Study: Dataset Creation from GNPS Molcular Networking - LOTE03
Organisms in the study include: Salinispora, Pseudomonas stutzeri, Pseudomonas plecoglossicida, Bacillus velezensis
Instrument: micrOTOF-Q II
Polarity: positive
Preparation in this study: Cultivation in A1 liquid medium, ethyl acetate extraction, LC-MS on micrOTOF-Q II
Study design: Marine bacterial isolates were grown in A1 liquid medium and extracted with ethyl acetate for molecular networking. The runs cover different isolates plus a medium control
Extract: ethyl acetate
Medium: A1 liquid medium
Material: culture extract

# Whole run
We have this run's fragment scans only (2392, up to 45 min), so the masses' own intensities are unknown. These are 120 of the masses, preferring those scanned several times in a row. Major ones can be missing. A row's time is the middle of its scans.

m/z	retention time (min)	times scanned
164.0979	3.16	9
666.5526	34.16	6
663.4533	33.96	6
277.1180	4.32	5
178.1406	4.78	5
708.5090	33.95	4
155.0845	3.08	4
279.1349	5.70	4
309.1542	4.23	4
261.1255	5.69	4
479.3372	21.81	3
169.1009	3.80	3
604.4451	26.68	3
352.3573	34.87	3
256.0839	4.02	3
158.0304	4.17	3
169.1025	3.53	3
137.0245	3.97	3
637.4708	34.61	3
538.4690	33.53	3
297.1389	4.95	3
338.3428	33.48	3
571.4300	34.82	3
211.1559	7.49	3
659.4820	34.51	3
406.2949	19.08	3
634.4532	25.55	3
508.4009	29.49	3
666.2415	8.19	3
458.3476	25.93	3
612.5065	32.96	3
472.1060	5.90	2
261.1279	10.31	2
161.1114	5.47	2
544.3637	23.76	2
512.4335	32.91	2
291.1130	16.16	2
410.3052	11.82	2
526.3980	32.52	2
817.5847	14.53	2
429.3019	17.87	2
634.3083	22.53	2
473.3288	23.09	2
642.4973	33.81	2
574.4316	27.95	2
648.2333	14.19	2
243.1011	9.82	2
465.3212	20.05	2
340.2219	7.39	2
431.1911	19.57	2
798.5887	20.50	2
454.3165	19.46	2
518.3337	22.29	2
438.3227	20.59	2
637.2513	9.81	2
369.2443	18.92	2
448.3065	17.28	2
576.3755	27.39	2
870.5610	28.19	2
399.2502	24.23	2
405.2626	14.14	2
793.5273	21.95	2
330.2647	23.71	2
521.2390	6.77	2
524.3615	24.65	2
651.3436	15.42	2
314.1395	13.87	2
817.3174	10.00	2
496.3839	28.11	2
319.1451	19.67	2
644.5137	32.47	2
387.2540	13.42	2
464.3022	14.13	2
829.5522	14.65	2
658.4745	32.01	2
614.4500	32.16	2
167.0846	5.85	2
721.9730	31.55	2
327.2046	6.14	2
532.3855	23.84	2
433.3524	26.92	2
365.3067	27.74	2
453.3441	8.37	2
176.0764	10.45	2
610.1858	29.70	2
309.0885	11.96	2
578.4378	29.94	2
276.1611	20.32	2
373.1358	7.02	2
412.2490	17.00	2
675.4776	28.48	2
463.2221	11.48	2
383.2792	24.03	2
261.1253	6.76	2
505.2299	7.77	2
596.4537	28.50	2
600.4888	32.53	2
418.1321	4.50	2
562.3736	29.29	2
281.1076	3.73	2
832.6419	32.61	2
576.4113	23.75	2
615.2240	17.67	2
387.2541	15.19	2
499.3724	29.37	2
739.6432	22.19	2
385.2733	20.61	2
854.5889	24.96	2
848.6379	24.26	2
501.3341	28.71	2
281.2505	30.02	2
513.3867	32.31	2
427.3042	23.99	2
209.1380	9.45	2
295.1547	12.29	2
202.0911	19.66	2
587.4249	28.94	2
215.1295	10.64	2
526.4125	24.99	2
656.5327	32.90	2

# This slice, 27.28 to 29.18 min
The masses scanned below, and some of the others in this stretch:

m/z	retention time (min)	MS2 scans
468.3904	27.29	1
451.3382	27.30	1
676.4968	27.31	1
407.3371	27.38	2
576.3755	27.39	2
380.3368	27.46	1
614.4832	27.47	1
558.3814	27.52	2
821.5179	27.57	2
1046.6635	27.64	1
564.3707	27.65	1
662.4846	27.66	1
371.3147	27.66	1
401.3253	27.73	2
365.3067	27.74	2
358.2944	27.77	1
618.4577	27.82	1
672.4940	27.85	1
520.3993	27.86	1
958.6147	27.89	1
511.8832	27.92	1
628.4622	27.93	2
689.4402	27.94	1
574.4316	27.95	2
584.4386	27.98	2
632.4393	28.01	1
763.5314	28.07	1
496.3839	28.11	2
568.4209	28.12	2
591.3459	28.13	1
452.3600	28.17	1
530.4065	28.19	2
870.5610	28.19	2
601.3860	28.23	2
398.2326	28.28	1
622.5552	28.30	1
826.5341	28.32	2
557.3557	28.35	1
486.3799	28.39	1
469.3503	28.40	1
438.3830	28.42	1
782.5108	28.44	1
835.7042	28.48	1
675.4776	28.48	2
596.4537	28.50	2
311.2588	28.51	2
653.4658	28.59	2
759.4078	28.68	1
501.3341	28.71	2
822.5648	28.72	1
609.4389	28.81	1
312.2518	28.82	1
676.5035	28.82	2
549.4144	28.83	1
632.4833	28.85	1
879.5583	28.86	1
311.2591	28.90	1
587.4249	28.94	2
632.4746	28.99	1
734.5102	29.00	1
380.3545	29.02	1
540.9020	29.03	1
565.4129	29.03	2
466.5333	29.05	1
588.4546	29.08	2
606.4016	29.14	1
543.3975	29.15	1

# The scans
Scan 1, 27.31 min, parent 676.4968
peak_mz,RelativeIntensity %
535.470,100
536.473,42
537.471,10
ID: Likely formula C36H70NO8P ([M+H]+, ion C36H71NO8P+). Estimated probability 0.98. Class: Glycerophospholipids.
Peaks:
- 535.470 = C34H63O4+ (loss of C2H8NO4P)

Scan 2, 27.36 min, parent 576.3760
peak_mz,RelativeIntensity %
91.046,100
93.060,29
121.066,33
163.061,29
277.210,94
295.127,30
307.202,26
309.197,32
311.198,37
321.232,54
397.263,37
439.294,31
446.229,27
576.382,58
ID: Small ions: 121.066 C8H9O+. No formula scored well. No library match.

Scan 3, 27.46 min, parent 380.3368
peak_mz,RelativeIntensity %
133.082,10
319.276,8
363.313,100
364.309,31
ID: No formula scored well. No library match.

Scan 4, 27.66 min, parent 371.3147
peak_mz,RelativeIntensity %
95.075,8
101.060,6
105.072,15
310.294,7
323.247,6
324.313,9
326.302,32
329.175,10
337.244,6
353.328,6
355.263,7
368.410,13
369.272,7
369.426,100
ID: Small ions: 101.060 C5H9O2+. No formula scored well. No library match.

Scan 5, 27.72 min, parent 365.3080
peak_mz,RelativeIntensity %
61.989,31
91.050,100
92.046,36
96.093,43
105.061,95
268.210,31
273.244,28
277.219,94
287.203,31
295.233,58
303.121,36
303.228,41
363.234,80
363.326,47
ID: Best ion formula, uncertain: C23H41O3+. This scan alone may not settle the call. Some main peaks are unassigned, so the spectrum may be mixed.

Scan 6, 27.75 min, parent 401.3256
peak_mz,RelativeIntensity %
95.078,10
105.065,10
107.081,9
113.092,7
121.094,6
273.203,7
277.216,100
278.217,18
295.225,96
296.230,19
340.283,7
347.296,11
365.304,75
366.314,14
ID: Mass differences fit 2 H2O to 365.304. Small ions: 107.081 C3H11N2O2+, 105.065 C3H9N2O2+. No formula scored well. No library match.

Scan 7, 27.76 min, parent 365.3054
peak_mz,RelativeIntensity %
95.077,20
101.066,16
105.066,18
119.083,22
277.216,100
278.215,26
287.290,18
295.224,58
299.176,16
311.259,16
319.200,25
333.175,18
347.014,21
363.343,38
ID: Composition C23H41O3+; not identified further. Some main peaks are unassigned, so the spectrum may be mixed.

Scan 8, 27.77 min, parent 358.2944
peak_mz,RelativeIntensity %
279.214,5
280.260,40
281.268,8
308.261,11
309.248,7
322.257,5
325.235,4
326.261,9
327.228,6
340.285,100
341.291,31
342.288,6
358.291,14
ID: Best ion formula, uncertain: C20H40NO4+. Estimated probability 0.58.
Peaks:
- 340.285 = C20H38NO3+ (loss of H2O)
- 358.291 = C20H40NO4+ (precursor)

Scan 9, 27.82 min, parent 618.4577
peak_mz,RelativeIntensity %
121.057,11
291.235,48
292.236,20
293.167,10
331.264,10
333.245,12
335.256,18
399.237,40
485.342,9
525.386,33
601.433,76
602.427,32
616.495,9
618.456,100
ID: Best ion formula, uncertain: C33H64NO9+.

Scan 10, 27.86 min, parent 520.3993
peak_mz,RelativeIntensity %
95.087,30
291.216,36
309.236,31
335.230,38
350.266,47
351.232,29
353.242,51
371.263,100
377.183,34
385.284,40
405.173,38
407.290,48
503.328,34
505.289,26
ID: Best ion formula, uncertain: C31H54NO5+. Some main peaks are unassigned, so the spectrum may be mixed.

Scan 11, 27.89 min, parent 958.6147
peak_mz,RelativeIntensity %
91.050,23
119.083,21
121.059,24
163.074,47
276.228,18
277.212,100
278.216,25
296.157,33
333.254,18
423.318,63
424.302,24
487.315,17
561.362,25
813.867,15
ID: No formula scored well. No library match.

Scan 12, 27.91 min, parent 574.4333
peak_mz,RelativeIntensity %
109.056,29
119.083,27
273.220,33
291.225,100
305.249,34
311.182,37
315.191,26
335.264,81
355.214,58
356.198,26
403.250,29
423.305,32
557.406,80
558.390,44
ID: Mass differences fit NH3 to 557.406. No formula scored well. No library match.

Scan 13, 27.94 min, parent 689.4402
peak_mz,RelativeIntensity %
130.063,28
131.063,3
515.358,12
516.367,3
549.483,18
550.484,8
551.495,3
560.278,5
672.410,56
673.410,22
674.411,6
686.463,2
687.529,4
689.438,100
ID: Mass differences fit NH3 to 672.410. Candidate ion formulas, none certain: C33H68N2NaO7P2+, score 0.09. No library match.

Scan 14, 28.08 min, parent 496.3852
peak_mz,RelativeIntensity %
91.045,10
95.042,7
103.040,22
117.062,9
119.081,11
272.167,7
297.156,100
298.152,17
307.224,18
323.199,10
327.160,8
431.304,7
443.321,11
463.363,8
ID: Small ions: 119.081 C4H11N2O2+, 103.040 C4H7O3+. No formula scored well. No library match.

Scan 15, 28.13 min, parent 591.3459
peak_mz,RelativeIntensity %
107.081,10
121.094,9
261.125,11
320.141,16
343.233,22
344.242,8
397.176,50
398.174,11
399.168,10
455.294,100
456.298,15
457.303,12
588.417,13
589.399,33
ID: Small ions: 107.081 C3H11N2O2+. No formula scored well. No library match.

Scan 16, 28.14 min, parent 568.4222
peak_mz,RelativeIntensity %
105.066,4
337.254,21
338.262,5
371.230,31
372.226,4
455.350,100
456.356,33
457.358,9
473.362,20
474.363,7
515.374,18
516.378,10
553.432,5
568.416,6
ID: Composition C32H58NO7+; not identified further. Estimated probability 0.99.
Peaks:
- 371.230 = C19H33NO6+•
- 455.350 = C30H47O3+
- 473.362 = C30H49O4+
- 515.374 = C32H51O5+ (loss of 2 H2O + NH3)
- 568.416 = C32H58NO7+ (precursor)

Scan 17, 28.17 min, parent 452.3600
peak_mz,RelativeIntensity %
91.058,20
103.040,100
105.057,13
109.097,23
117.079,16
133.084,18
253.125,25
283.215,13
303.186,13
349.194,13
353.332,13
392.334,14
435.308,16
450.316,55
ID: Small ions: 103.040 C4H7O3+. No formula scored well. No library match.

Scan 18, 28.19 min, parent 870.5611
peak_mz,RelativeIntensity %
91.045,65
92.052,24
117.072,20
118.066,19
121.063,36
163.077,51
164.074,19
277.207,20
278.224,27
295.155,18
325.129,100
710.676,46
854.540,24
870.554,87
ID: Small ions: 118.066 C8H8N+. No formula scored well. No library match.

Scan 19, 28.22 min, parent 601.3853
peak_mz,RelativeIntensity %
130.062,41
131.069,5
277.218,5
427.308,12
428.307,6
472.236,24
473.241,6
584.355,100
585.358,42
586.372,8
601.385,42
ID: Candidate ion formulas, none certain: C34H53N2O7+, score 0.62. If right, neutral C34H49NO7, [M+NH4]+. If C34H53N2O7+: fragment formulas: 584.355 C34H50NO7+, 472.236 C26H34NO7+, 277.218 C18H29O2+. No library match.

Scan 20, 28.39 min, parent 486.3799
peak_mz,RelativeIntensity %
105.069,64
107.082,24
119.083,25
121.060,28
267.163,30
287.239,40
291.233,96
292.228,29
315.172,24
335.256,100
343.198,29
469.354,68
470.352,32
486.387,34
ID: Mass differences fit NH3 to 469.354. No formula scored well. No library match.

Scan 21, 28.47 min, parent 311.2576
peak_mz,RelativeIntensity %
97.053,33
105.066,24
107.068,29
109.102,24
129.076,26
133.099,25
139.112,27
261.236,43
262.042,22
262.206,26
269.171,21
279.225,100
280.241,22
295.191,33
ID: Small ions: 109.102 C8H13+, 105.066 C3H9N2O2+. No formula scored well. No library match.

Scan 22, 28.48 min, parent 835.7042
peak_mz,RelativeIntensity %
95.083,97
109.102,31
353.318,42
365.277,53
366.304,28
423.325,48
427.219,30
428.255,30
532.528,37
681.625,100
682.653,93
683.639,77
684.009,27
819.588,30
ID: Small ions: 109.102 C8H13+. No formula scored well. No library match.

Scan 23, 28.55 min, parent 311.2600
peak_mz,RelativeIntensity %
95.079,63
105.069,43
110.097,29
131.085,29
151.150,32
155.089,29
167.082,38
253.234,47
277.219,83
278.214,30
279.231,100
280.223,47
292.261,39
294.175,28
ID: Best ion formula, uncertain: C19H35O3+. Some main peaks are unassigned, so the spectrum may be mixed.

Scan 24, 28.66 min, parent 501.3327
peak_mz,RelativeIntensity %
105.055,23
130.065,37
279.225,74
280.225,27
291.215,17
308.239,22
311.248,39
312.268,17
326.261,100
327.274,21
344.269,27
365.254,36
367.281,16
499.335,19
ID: Small ions: 105.055 C4H9O3+. No formula scored well. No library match.

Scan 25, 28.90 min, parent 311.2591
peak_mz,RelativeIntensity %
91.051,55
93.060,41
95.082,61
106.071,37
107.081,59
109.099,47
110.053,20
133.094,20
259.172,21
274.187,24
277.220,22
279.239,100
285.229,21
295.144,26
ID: Best ion formula, uncertain: C19H35O3+. Some main peaks are unassigned, so the spectrum may be mixed.

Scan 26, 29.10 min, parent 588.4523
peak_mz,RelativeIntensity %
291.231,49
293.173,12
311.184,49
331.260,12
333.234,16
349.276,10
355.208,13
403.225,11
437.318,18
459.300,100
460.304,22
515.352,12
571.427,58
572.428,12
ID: Mass differences fit NH3 to 571.427. No formula scored well. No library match.

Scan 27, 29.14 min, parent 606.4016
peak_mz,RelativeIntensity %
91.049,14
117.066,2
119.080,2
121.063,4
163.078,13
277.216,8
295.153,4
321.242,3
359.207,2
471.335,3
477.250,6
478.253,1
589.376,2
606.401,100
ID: Mass differences fit NH3 to 589.376. No formula scored well. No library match.

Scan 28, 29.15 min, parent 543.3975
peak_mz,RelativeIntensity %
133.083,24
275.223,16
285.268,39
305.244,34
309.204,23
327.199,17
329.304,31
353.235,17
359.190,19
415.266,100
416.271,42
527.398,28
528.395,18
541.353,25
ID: No formula scored well. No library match.

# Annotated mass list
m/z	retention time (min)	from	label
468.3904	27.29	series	probably an ethoxylated polymer, one of a series with steps of C2H4O
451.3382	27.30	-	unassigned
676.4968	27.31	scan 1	probably C36H70NO8P [M+H]+
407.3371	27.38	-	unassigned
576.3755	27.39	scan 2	unassigned
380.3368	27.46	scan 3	unassigned
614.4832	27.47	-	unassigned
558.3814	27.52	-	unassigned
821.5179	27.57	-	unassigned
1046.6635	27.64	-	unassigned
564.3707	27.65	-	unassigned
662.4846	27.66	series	probably an ethoxylated polymer, one of a series with steps of C2H4O
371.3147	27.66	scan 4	unassigned
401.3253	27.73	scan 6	unassigned
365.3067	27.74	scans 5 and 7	tentatively C23H41O3+ (the spectrum may be mixed)
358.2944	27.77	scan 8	tentatively C20H40NO4+
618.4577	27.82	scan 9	tentatively C33H64NO9+, in a PEG-type series, so probably a contaminant
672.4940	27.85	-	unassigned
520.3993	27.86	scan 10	tentatively C31H54NO5+ (the spectrum may be mixed)
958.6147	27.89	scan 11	unassigned
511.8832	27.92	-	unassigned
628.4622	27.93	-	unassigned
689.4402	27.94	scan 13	unassigned
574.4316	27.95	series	probably an ethoxylated polymer, one of a series with steps of C2H4O
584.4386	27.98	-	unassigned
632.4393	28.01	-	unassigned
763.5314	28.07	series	probably an ethoxylated polymer, one of a series with steps of C2H4O
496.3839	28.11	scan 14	unassigned
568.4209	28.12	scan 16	C32H58NO7+
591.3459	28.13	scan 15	unassigned
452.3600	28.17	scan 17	unassigned
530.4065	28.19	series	probably an ethoxylated polymer, one of a series with steps of C2H4O
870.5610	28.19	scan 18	unassigned
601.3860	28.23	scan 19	unassigned
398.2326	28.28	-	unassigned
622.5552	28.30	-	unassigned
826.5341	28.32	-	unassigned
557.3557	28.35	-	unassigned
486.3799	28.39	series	probably an ethoxylated polymer, one of a series with steps of C2H4O
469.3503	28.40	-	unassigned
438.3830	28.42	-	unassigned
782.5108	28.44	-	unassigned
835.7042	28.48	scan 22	unassigned
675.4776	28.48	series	probably an ethoxylated polymer, one of a series with steps of C2H4O
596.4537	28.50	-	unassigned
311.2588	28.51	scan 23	tentatively C19H35O3+ (the spectrum may be mixed)
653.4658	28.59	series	probably an ethoxylated polymer, one of a series with steps of C2H4O
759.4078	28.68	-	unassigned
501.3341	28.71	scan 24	unassigned
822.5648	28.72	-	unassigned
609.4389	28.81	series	probably an ethoxylated polymer, one of a series with steps of C2H4O
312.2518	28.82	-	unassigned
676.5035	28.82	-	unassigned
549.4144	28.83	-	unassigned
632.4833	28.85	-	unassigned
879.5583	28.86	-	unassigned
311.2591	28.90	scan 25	tentatively C19H35O3+ (the spectrum may be mixed)
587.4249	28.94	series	probably an ethoxylated polymer, one of a series with steps of C2H4O
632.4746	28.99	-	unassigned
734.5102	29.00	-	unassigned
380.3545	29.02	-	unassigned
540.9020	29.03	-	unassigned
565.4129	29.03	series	probably an ethoxylated polymer, one of a series with steps of C2H4O
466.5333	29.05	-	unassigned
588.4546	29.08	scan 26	unassigned
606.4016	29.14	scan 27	unassigned
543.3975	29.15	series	probably an ethoxylated polymer, one of a series with steps of C2H4O